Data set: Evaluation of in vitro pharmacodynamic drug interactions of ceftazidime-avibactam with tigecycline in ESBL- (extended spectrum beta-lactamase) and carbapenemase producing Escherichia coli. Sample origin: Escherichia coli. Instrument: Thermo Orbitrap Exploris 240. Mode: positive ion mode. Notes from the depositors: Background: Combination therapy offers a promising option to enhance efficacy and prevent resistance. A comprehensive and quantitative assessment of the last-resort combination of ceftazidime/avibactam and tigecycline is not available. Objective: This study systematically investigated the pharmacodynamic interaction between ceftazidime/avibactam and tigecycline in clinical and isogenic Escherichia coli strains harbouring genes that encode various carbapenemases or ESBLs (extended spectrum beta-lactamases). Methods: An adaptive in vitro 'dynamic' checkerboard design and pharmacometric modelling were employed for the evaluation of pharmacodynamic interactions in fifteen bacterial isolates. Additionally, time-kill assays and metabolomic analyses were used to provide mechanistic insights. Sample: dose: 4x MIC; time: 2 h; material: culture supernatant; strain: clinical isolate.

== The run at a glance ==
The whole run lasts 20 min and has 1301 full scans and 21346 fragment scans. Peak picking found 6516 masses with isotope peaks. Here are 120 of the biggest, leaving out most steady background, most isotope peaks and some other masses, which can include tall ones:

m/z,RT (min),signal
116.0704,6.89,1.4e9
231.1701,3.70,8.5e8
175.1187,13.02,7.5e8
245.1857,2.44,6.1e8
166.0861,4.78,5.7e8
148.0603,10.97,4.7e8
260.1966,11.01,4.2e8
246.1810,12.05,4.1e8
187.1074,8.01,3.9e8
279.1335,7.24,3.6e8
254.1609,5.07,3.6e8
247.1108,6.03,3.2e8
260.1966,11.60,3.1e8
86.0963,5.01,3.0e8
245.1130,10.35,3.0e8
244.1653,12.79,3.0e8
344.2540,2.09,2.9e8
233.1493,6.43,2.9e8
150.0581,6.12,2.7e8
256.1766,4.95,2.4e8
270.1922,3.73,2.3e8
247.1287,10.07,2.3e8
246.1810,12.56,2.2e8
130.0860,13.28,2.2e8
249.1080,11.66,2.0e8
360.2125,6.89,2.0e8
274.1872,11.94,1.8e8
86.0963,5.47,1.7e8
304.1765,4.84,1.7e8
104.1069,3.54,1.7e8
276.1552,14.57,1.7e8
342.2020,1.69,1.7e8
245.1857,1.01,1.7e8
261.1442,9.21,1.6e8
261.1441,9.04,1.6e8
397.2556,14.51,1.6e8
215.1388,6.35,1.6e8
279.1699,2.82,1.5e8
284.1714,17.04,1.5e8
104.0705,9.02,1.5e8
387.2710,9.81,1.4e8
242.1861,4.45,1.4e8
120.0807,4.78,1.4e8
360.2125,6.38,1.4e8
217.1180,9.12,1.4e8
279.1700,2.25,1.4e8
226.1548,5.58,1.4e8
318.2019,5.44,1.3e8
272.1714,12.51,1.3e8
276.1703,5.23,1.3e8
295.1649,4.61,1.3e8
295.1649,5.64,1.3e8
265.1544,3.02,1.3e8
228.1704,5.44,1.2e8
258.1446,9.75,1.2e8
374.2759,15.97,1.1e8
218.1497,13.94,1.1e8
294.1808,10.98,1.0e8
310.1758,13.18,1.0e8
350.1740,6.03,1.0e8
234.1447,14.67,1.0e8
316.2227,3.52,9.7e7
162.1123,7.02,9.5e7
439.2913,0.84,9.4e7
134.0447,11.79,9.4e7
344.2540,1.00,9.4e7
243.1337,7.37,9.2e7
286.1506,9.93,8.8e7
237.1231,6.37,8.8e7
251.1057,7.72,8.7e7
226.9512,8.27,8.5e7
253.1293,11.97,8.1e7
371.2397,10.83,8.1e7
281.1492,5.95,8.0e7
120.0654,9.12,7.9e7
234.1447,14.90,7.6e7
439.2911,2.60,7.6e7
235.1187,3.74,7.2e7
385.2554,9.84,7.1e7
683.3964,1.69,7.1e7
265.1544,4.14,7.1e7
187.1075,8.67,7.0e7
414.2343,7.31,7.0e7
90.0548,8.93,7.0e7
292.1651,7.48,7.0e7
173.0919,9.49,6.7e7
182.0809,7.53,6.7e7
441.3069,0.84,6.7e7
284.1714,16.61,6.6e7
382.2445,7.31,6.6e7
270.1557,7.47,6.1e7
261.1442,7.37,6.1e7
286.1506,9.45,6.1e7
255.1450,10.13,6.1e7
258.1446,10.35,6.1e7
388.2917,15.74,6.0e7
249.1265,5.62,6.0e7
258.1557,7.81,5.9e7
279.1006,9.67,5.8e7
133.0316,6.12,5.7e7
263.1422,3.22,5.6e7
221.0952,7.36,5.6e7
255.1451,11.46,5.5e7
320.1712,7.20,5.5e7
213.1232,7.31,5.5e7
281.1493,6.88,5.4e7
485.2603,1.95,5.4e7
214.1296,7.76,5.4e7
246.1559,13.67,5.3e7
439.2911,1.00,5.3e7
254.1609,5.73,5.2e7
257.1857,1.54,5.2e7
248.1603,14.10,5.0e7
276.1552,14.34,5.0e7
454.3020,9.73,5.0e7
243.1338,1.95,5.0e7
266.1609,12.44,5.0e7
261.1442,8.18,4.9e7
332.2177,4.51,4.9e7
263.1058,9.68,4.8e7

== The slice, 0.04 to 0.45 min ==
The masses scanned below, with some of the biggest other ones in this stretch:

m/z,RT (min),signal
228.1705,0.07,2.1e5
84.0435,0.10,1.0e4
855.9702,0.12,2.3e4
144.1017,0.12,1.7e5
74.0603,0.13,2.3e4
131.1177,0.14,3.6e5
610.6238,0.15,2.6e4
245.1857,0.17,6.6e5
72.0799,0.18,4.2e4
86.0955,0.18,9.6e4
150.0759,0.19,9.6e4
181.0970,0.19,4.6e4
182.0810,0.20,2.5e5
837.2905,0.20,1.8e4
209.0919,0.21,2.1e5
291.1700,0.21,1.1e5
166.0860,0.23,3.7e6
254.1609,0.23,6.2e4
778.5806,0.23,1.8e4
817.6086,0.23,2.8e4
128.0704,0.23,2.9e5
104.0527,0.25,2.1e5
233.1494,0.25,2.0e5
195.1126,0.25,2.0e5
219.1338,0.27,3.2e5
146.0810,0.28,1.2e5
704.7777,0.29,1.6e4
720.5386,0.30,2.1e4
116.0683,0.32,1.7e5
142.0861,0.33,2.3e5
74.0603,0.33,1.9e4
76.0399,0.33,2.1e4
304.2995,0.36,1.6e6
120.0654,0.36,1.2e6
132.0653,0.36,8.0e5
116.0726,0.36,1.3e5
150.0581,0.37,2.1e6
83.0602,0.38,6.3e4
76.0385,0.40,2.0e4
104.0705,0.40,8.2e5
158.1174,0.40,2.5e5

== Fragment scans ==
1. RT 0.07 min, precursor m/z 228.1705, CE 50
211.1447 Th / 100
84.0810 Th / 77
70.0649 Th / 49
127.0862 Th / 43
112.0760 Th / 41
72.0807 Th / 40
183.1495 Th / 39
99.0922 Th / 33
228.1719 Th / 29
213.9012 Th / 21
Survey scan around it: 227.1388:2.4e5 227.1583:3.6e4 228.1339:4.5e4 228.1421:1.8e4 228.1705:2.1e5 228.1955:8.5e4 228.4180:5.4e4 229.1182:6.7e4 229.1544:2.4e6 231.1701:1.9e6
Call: Ion formula C11H22N3O2+; adduct and structure open.
Peak formulas, by exact mass: 228.1719 precursor; 211.1447 C11H19N2O2+ (loss of NH3); 183.1495 C10H19N2O+ (loss of CH3NO); 127.0862 C6H11N2O+; 112.0760 C6H10NO+; 99.0922 C5H11N2+; 84.0810 C5H10N+; 72.0807 C4H10N+; 70.0649 C4H8N+

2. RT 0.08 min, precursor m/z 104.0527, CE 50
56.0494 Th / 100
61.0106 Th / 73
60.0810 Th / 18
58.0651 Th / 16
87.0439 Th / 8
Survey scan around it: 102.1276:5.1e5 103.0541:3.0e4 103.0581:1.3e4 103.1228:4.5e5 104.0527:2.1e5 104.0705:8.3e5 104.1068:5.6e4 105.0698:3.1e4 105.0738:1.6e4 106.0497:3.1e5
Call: C4H10NS+; most likely C4H9NS as [M+H]+. No structure assigned.
Peak formulas, by exact mass: 61.0106 C2H5S+ (loss of C2H5N); 60.0810 C3H10N+ (loss of CS); 58.0651 C3H8N+ (loss of CH2S); 56.0494 C3H6N+ (loss of CH4S)
Candidates for C4H9NS [M+H]+, with the chance of each: CSCCC=N (in silico): 15%; 1-(methylsulfanylmethyl)aziridine, CSCN1CC1: 8%; N-(methylsulfanylmethyl)ethenamine, C=CNCSC: 7%; other: 70%

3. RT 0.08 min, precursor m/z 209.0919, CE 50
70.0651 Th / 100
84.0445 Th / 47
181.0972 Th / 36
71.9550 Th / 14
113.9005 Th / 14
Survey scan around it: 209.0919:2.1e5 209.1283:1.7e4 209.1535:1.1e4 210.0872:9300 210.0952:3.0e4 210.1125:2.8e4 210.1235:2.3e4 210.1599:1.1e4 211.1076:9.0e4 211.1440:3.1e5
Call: Ion formula C10H13N2O3+; adduct and structure open. Likely class: Carboxylic acids and derivatives.
Peak formulas, by exact mass: 181.0972 C9H13N2O2+ (loss of CO); 84.0445 C4H6NO+; 70.0651 C4H8N+
Candidates for C10H14N2O4 [M+H-H2O]+, with the chance of each: PyroGlu-Pro, O=C1CCC(C(=O)N2CCCC2C(=O)O)N1: 26%; other: 74%

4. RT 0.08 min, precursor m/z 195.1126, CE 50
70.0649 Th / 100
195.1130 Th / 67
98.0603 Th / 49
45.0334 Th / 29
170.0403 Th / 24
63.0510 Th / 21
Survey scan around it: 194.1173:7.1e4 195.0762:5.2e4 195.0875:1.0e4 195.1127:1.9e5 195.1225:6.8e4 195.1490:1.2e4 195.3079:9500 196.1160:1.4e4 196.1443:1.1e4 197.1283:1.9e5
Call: C10H15N2O2+; most likely C10H14N2O2 as [M+H]+. No structure assigned.
Peak formulas, by exact mass: 195.1130 precursor; 98.0603 C5H8NO+ (loss of C5H7NO); 70.0649 C4H8N+; 45.0334 C2H5O+
Candidates for C10H14N2O2 [M+H]+, with the chance of each: O=C1C2CCCN2C(=O)C2CCCN12: 24%; other: 76%

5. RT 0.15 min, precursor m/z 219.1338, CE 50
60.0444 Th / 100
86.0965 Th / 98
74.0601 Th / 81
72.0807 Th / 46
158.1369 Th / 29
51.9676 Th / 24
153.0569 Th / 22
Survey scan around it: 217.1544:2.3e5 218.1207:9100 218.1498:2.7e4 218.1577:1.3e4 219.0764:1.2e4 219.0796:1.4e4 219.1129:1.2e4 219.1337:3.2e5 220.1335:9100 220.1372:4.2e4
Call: C9H19N2O4+; most likely C9H18N2O4 as [M+H]+. No structure assigned. Likely class: Carboxylic acids and derivatives.
Peak formulas, by exact mass: 86.0965 C5H12N+; 74.0601 C3H8NO+; 72.0807 C4H10N+; 60.0444 C2H6NO+

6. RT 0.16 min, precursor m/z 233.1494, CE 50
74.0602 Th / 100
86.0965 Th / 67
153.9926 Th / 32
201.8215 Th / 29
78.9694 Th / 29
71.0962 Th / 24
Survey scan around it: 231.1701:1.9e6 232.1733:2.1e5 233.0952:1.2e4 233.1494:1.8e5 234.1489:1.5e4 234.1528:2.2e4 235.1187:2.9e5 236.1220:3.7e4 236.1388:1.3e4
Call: Ion formula C10H21N2O4+; adduct and structure open. Likely class: Carboxylic acids and derivatives.
Peak formulas, by exact mass: 86.0965 C5H12N+; 74.0602 C3H8NO+

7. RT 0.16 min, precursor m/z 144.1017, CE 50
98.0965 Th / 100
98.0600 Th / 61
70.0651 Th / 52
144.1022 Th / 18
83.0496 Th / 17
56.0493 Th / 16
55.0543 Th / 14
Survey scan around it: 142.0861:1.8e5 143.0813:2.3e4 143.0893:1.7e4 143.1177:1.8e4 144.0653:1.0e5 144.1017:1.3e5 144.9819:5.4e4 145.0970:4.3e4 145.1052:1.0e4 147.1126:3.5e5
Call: Ion formula C7H14NO2+; adduct and structure open.
Peak formulas, by exact mass: 144.1022 precursor; 98.0965 C6H12N+ (loss of CH2O2); 98.0600 C5H8NO+ (loss of C2H6O); 83.0496 C5H7O+ (loss of C2H7NO); 70.0651 C4H8N+ (loss of C3H6O2); 56.0493 C3H6N+ (loss of C4H8O2); 55.0543 C4H7+ (loss of C3H7NO2)

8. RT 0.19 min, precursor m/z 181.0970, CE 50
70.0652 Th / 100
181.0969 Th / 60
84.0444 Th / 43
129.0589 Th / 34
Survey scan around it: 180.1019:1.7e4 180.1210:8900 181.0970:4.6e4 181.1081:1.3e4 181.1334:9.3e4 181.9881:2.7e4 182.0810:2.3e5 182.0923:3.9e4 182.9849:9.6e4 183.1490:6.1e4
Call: Ion formula C9H13N2O2+; adduct and structure open.
Peak formulas, by exact mass: 181.0969 precursor; 84.0444 C4H6NO+ (loss of C5H7NO); 70.0652 C4H8N+

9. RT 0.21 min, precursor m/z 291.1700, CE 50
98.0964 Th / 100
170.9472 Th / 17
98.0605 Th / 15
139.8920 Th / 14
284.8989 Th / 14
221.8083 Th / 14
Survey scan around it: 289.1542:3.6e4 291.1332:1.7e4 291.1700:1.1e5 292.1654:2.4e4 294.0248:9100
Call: C16H23N2O3+; most likely C16H22N2O3 as [M+H]+. No structure assigned.
Peak formulas, by exact mass: 98.0964 C6H12N+; 98.0605 C5H8NO+
Candidates for C16H22N2O3 [M+H]+, with the chance of each: ethyl piperidinoacetylaminobenzoate, CCOC(=O)c1ccc(NC(=O)CN2CCCCC2)cc1: 49%; other: 51%

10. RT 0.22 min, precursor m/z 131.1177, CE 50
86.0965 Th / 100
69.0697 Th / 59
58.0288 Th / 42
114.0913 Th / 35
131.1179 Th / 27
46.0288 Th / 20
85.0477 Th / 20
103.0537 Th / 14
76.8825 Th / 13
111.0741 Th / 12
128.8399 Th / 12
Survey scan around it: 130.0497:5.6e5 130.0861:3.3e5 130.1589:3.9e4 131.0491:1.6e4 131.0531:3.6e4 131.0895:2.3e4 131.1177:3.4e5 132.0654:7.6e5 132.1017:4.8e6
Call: C6H15N2O+; most likely C6H14N2O as [M+H]+. No structure assigned. Likely class: Carboxylic acids and derivatives.
Peak formulas, by exact mass: 131.1179 precursor; 114.0913 C6H12NO+ (loss of NH3); 86.0965 C5H12N+ (loss of CH3NO); 69.0697 C5H9+ (loss of CH6N2O); 58.0288 C2H4NO+ (loss of C4H11N); 46.0288 CH4NO+ (loss of C5H11N)
Candidates for C6H14N2O [M+H]+, with the chance of each: N-(5-aminopentyl)formamide, NCCCCCNC=O: 45%; other: 55%

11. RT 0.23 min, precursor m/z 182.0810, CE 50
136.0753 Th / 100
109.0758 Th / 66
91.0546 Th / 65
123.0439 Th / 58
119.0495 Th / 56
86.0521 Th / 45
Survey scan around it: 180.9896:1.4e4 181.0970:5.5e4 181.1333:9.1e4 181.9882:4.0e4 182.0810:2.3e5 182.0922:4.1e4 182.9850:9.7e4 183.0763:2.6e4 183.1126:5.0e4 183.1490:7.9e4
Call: Tyrosine, NC(Cc1ccc(O)cc1)C(=O)O; C9H11NO3, [M+H]+. No standard was run. Likely class: Carboxylic acids and derivatives.
Peak formulas, by exact mass: 136.0753 C8H10NO+ tyrosine immonium; 123.0439 C7H7O2+ (loss of C2H5NO); 119.0495 C8H7O+ (loss of CH5NO2); 91.0546 C7H7+ benzyl/tropylium
Candidates for C9H11NO3 [M+H]+, with the chance of each: Tyrosine, NC(Cc1ccc(O)cc1)C(=O)O: 91%; other: 9%

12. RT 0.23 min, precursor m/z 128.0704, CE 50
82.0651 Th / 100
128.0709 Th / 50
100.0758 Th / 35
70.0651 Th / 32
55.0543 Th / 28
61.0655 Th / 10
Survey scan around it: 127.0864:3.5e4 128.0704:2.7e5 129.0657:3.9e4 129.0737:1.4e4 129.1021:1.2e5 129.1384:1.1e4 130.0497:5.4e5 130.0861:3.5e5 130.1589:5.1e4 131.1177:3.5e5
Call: C6H10NO2+; most likely C6H9NO2 as [M+H]+. No structure assigned.
Peak formulas, by exact mass: 128.0709 precursor; 100.0758 C5H10NO+ (loss of CO); 82.0651 C5H8N+ (loss of CH2O2); 70.0651 C4H8N+ (loss of C2H2O2); 61.0655 C3H9O+ (loss of C3HNO); 55.0543 C4H7+ (loss of C2H3NO2)

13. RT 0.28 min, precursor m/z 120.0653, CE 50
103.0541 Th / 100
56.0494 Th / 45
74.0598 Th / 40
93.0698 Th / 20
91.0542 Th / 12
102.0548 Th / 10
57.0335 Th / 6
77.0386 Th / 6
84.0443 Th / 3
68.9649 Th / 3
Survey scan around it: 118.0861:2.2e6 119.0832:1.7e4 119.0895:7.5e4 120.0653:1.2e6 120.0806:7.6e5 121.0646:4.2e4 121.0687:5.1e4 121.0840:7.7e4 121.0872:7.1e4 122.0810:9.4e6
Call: Ion formula C4H10NO3+; adduct and structure open.

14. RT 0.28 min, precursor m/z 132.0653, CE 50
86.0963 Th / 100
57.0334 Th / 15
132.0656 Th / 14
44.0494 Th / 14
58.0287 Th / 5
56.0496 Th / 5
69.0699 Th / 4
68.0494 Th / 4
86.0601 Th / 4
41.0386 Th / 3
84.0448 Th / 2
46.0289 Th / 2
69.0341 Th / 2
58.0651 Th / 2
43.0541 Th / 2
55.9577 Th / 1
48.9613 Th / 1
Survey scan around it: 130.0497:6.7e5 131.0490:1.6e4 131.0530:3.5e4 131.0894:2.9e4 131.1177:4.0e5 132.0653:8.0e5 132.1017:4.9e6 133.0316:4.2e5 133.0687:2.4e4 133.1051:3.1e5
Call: Ion formula C5H10NO3+; adduct and structure open. Much of the strong signal is not assigned to this ion. The spectrum may be mixed.

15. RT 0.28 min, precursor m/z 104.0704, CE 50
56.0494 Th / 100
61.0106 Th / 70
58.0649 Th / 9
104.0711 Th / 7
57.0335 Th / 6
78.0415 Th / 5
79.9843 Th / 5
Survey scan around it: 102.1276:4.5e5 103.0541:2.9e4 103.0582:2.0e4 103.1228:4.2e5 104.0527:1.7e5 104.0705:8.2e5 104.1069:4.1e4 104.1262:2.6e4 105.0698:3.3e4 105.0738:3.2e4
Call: C4H10NO2+; most likely C4H9NO2 as [M+H]+. No structure assigned.
Peak formulas, by exact mass: 104.0711 precursor; 58.0649 C3H8N+ (loss of CH2O2); 57.0335 C3H5O+ (loss of CH5NO); 56.0494 C3H6N+ (loss of CH4O2)
Candidates for C4H9NO2 [M+H]+, with the chance of each: (3-aminooxetan-3-yl)methanol, NC1(CO)COC1: 11%; other: 89%

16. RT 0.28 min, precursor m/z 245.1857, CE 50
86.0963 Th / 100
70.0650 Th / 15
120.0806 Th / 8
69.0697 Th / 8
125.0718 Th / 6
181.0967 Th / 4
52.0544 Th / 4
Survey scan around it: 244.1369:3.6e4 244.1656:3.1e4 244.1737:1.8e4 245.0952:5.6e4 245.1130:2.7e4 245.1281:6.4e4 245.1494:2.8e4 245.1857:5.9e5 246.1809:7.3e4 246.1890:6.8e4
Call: Tentatively H-Leu-Ile-OH, CCC(C)C(NC(=O)C(N)CC(C)C)C(=O)O or a related isomer (C12H24N2O3, [M+H]+). Likely class: Carboxylic acids and derivatives.
Peak formulas, by exact mass: 125.0718 C6H9N2O+; 120.0806 C8H10N+; 86.0963 C5H12N+; 70.0650 C4H8N+; 69.0697 C5H9+

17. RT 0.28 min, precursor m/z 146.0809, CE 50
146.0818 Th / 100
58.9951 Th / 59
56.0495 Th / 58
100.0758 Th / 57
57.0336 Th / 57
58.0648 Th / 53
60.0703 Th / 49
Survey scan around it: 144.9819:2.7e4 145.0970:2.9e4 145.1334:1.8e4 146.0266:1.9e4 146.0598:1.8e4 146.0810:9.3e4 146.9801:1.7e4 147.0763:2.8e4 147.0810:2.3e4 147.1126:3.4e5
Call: C6H12NO3+; most likely C6H11NO3 as [M+H]+. No structure assigned.
Peak formulas, by exact mass: 146.0818 precursor; 100.0758 C5H10NO+ (loss of CH2O2); 58.0648 C3H8N+ (loss of C3H4O3); 57.0336 C3H5O+ (loss of C3H7NO2); 56.0495 C3H6N+ (loss of C3H6O3)

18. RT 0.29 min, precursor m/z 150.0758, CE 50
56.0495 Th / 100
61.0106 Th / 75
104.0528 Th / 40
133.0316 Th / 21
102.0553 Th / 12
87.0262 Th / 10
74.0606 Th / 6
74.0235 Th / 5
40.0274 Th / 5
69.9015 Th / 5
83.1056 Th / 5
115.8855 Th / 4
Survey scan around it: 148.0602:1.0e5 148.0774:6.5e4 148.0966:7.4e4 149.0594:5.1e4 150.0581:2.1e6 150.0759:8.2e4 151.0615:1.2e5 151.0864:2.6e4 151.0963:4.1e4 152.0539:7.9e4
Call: C5H12NO4+; most likely C5H11NO4 as [M+H]+. No structure assigned. Much of the strong signal is not assigned to this ion. The spectrum may be mixed.

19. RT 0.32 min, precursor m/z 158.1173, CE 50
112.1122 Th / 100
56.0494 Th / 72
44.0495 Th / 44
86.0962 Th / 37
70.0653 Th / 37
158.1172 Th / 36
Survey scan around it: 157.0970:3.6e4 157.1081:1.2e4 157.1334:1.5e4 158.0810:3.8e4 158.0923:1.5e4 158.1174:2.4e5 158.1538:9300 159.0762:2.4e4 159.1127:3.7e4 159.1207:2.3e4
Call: C8H16NO2+; most likely C8H15NO2 as [M+H]+. No structure assigned. Likely class: Carboxylic acids and derivatives.
Peak formulas, by exact mass: 158.1172 precursor; 112.1122 C7H14N+ (loss of CH2O2); 86.0962 C5H12N+ (loss of C3H4O2); 70.0653 C4H8N+ (loss of C4H8O2); 56.0494 C3H6N+; 44.0495 C2H6N+
Candidates for C8H15NO2 [M+H]+, with the chance of each: 2-(ethenylamino)-4-methylpentanoic acid, C=CNC(CC(C)C)C(=O)O: 15%; 2-methyl-4-(2-methylpropyl)-1,3-oxazolidin-5-one, CC(C)CC1NC(C)OC1=O: 9%; 2-(pentylideneamino)propanoic acid, CCCCC=NC(C)C(=O)O: 6%; C=CNC(C(=O)O)C(C)CC (in silico): 5%; other: 65%

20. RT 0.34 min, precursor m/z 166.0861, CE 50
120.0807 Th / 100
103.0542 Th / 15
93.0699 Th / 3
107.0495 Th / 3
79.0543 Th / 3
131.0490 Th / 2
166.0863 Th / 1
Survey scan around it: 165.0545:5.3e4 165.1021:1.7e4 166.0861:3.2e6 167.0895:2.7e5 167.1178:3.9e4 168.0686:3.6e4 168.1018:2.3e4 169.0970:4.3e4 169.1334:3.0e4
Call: [M+H]+ of Phenylalanine (C9H11NO2); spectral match. NC(Cc1ccccc1)C(=O)O. Class: Organic acids and derivatives / Carboxylic acids and derivatives.
Peak formulas, by exact mass: 166.0863 precursor; 131.0490 C9H7O+ (loss of H2O + NH3); 120.0807 C8H10N+ (loss of CH2O2); 107.0495 C7H7O+ (loss of C2H5NO); 103.0542 C8H7+ (loss of CH5NO2); 93.0699 C7H9+ (loss of C2H3NO2); 79.0543 C6H7+ (loss of C3H5NO2)

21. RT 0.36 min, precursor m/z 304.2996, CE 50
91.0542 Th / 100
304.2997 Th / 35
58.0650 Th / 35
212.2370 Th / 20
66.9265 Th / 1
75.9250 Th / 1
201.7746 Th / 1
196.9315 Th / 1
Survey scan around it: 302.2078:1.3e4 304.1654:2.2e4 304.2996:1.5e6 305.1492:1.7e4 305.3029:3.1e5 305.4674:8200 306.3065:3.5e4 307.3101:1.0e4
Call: Ion formula C21H38N+; adduct and structure open. Likely class: Benzene and substituted derivatives.
Peak formulas, by exact mass: 304.2997 precursor; 212.2370 C14H30N+ (loss of C7H8); 91.0542 C7H7+; 58.0650 C3H8N+

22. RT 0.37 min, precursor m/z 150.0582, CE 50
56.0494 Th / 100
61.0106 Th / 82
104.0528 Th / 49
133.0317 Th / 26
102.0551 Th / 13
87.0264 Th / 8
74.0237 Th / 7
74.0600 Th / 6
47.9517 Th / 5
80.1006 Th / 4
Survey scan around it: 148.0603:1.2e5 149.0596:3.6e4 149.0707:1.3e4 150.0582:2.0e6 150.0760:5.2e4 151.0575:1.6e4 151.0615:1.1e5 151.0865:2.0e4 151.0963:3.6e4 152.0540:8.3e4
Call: Level 2: Methionine | C5H11NO2S | [M+H]+ | CSCCC(N)C(=O)O. (Organic acids and derivatives / Carboxylic acids and derivatives).
Peak formulas, by exact mass: 133.0317 C5H9O2S+ (loss of NH3); 104.0528 C4H10NS+ (loss of CH2O2); 102.0551 C4H8NO2+ (loss of CH4S); 87.0264 C4H7S+ (loss of CH5NO2); 74.0600 C3H8NO+ (loss of C2H4OS); 74.0237 C2H4NO2+ (loss of C3H8S); 61.0106 C2H5S+ (loss of C3H7NO2); 56.0494 C3H6N+ (loss of C2H6O2S)

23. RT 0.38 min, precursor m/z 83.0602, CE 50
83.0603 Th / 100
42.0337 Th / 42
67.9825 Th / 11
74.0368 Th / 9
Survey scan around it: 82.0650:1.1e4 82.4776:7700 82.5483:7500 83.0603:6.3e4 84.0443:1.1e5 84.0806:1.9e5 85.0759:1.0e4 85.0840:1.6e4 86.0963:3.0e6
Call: Ion formula C4H7N2+; adduct and structure open.
Peak formulas, by exact mass: 83.0603 precursor; 42.0337 C2H4N+ (loss of C2H3N)

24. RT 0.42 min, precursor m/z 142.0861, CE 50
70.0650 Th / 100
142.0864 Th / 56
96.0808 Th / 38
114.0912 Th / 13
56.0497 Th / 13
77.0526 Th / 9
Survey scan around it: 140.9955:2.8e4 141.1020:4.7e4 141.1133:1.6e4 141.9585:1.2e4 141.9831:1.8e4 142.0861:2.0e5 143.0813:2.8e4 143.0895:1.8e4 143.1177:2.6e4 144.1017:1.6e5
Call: Ion formula C7H12NO2+; adduct and structure open.
Peak formulas, by exact mass: 142.0864 precursor; 114.0912 C6H12NO+ (loss of CO); 96.0808 C6H10N+ (loss of CH2O2); 70.0650 C4H8N+ (loss of C3H4O2); 56.0497 C3H6N+ (loss of C4H6O2)
Candidates for C7H11NO2 [M+H]+, with the chance of each: CC1OC(=O)C2CCCN12: 14%; other: 86%

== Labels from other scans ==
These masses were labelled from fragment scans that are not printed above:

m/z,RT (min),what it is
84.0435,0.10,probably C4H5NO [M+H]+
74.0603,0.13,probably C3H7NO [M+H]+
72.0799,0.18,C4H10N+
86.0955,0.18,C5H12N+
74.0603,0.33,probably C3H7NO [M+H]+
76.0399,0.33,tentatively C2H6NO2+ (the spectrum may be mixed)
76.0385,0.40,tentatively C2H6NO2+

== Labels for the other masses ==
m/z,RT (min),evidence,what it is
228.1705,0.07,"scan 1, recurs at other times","C11H22N3O2+ (perhaps background, or a peak's tail)"
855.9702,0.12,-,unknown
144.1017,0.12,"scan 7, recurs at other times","C7H14NO2+ (perhaps background, or a peak's tail)"
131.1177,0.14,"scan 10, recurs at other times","probably C6H14N2O [M+H]+ (perhaps background, or a peak's tail)"
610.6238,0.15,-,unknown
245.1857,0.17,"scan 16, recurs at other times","tentatively H-Leu-Ile-OH or an isomer, C12H24N2O3 [M+H]+ (perhaps background, or a peak's tail)"
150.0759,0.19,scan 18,probably C5H11NO4 [M+H]+ (the spectrum may be mixed)
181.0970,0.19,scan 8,C9H13N2O2+
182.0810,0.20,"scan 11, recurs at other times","Tyrosine, C9H11NO3 [M+H]+ (perhaps background, or a peak's tail)"
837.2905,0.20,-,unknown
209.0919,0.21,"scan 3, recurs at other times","C10H13N2O3+ (perhaps background, or a peak's tail)"
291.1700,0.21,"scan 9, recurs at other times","probably C16H22N2O3 [M+H]+ (perhaps background, or a peak's tail)"
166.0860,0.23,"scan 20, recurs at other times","putatively Phenylalanine, C9H11NO2 [M+H]+ (perhaps background, or a peak's tail)"
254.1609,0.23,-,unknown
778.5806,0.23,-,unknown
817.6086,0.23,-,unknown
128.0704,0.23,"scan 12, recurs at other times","probably C6H9NO2 [M+H]+ (perhaps background, or a peak's tail)"
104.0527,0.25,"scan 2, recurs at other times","probably C4H9NS [M+H]+ (perhaps background, or a peak's tail)"
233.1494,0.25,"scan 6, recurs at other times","C10H21N2O4+ (perhaps background, or a peak's tail)"
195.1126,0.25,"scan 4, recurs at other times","probably C10H14N2O2 [M+H]+ (perhaps background, or a peak's tail)"
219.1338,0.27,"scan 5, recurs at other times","probably C9H18N2O4 [M+H]+ (perhaps background, or a peak's tail)"
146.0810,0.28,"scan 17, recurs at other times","probably C6H11NO3 [M+H]+ (perhaps background, or a peak's tail)"
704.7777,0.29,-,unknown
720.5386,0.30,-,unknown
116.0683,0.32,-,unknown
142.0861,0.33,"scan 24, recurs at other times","C7H12NO2+ (perhaps background, or a peak's tail)"
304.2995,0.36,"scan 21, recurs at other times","C21H38N+ (perhaps background, or a peak's tail)"
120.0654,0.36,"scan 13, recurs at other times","probably C4H10NO3+ (perhaps background, or a peak's tail)"
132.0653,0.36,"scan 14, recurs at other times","probably C5H10NO3+ (the spectrum may be mixed) (perhaps background, or a peak's tail)"
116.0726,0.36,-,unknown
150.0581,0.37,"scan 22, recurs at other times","putatively Methionine, C5H11NO2S [M+H]+ (perhaps background, or a peak's tail)"
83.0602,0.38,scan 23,C4H7N2+
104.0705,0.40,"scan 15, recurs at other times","probably C4H9NO2 [M+H]+ (perhaps background, or a peak's tail)"
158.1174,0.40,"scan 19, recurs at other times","probably C8H15NO2 [M+H]+ (perhaps background, or a peak's tail)"